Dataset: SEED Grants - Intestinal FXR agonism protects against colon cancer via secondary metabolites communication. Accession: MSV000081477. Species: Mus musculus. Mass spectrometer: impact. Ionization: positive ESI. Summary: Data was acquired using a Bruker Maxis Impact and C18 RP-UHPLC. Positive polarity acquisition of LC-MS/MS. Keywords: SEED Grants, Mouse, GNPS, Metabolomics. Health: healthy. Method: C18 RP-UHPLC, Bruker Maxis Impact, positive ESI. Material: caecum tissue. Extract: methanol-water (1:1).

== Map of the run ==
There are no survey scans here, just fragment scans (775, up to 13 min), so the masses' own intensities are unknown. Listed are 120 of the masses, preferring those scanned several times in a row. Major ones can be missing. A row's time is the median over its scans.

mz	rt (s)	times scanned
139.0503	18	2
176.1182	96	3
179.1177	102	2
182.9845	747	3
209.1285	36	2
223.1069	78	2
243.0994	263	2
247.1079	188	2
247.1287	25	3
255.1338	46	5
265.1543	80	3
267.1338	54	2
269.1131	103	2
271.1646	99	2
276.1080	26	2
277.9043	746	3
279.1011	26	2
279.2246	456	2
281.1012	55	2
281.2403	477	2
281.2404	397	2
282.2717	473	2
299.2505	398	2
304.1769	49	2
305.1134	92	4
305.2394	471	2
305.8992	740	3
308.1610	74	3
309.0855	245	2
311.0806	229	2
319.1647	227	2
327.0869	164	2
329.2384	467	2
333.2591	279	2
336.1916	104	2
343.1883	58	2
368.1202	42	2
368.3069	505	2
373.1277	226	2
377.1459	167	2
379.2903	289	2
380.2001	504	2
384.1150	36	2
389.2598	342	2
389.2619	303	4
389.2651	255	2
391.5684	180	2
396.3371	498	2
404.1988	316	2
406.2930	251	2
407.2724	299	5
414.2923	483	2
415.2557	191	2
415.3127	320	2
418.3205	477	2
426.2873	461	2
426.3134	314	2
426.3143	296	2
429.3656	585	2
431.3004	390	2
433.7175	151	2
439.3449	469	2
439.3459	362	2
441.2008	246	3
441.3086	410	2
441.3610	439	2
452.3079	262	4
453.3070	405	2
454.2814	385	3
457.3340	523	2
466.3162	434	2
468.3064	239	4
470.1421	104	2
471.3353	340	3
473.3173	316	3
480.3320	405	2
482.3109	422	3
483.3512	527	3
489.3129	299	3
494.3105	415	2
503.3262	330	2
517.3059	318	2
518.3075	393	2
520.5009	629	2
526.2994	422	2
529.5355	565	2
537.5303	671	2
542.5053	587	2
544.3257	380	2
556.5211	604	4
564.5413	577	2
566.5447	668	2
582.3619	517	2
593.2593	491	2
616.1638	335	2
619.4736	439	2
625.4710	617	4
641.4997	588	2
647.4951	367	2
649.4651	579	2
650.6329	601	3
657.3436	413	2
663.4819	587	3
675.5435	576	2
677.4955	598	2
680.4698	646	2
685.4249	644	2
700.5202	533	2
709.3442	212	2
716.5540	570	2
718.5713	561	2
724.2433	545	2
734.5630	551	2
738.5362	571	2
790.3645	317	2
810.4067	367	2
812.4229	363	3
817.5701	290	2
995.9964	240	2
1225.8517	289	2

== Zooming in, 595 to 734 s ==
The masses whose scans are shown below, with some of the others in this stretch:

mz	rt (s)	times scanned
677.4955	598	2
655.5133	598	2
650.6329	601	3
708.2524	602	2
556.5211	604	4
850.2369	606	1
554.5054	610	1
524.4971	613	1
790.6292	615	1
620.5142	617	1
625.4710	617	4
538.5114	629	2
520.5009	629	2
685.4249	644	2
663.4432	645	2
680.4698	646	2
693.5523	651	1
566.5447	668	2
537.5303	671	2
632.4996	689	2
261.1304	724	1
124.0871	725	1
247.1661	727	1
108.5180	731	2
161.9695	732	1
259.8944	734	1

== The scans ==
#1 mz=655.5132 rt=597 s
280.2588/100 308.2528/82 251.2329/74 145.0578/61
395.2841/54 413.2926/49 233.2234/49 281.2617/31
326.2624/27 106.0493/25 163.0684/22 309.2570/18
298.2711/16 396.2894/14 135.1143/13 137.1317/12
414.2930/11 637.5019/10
Mass differences fit H2O to 637.5019. Fragments with one fitting formula: 106.0493 C3H8NO3+. No formula scored well. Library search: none.

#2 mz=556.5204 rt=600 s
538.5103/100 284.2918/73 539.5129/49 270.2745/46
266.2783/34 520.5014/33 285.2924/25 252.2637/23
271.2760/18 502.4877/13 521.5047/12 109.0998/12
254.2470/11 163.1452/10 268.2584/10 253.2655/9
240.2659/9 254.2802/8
Mass differences fit H2O to 538.5103, 2 H2O to 520.5014, 3 H2O to 502.4877. No formula scored well. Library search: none.

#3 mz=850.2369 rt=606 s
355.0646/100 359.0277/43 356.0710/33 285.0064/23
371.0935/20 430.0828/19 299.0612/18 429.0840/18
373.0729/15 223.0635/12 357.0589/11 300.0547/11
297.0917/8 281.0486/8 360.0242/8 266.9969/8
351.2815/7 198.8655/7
Likely siloxane background ion. This scan alone may not settle the call. (p = 0.93)

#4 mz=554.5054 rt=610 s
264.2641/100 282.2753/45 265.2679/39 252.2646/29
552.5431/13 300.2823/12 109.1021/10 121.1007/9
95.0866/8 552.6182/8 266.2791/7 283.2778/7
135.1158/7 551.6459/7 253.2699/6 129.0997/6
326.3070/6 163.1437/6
Fragments with one fitting formula: 163.1437 C7H19N2O2+, 121.1007 C9H13+, 109.1021 C8H13+, 95.0866 C7H11+. No formula scored well. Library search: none.

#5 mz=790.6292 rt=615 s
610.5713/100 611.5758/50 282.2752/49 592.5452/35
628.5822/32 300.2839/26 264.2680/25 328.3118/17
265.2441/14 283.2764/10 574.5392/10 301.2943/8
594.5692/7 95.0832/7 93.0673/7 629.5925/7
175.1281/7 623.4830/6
Fragments: 628.5822 C38H79NO3P+, 611.5758 C42H75O2+, 574.5392 C34H72NO5+, 264.2680 C18H34N+. Ion formula probably C44H89NO8P+. (p = 0.80)

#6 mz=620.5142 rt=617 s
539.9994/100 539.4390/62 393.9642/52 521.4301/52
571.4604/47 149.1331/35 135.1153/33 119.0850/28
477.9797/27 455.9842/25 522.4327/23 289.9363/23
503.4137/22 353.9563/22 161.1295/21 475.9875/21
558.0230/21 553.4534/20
Fragments with one fitting formula: 149.1331 C11H17+, 119.0850 C9H11+. No formula scored well. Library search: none.

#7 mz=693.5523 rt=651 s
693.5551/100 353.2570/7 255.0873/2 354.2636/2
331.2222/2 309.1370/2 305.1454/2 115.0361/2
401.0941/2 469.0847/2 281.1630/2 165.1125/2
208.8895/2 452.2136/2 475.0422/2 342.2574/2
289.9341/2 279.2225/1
Ranked ion formulas (unconfirmed): C37H78N2O7P+, score 0.08. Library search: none.

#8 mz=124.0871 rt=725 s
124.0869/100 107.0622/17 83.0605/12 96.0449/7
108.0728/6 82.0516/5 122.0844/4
The ion is C6H10N3+. This scan alone may not settle the call.

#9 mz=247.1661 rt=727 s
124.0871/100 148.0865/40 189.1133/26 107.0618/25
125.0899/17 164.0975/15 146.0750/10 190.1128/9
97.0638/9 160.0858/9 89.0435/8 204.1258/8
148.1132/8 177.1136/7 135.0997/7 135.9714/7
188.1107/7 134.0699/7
The ion is C12H19N6+. This scan alone may not settle the call. (p = 0.95)

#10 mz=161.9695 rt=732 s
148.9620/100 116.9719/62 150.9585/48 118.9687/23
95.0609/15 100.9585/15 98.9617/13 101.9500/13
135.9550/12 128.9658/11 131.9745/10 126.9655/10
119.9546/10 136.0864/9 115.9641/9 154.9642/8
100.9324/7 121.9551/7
Likely inorganic or metal-containing ion. (p = 0.80)

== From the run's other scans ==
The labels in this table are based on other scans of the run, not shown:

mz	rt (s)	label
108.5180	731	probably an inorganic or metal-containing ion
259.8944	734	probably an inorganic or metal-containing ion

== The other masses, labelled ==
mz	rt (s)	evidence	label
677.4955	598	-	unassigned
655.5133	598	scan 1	unassigned
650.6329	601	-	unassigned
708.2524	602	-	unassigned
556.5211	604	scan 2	unassigned
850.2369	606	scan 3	probably a siloxane background ion
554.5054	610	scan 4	unassigned
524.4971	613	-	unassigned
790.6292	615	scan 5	tentatively C44H89NO8P+
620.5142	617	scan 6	unassigned
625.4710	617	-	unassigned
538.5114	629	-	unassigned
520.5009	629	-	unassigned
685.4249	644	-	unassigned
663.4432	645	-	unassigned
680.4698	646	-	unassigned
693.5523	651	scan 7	unassigned
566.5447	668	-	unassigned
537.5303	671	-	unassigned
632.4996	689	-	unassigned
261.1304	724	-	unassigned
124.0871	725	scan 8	probably C6H10N3+
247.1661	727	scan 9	probably C12H19N6+
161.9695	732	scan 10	probably an inorganic or metal-containing ion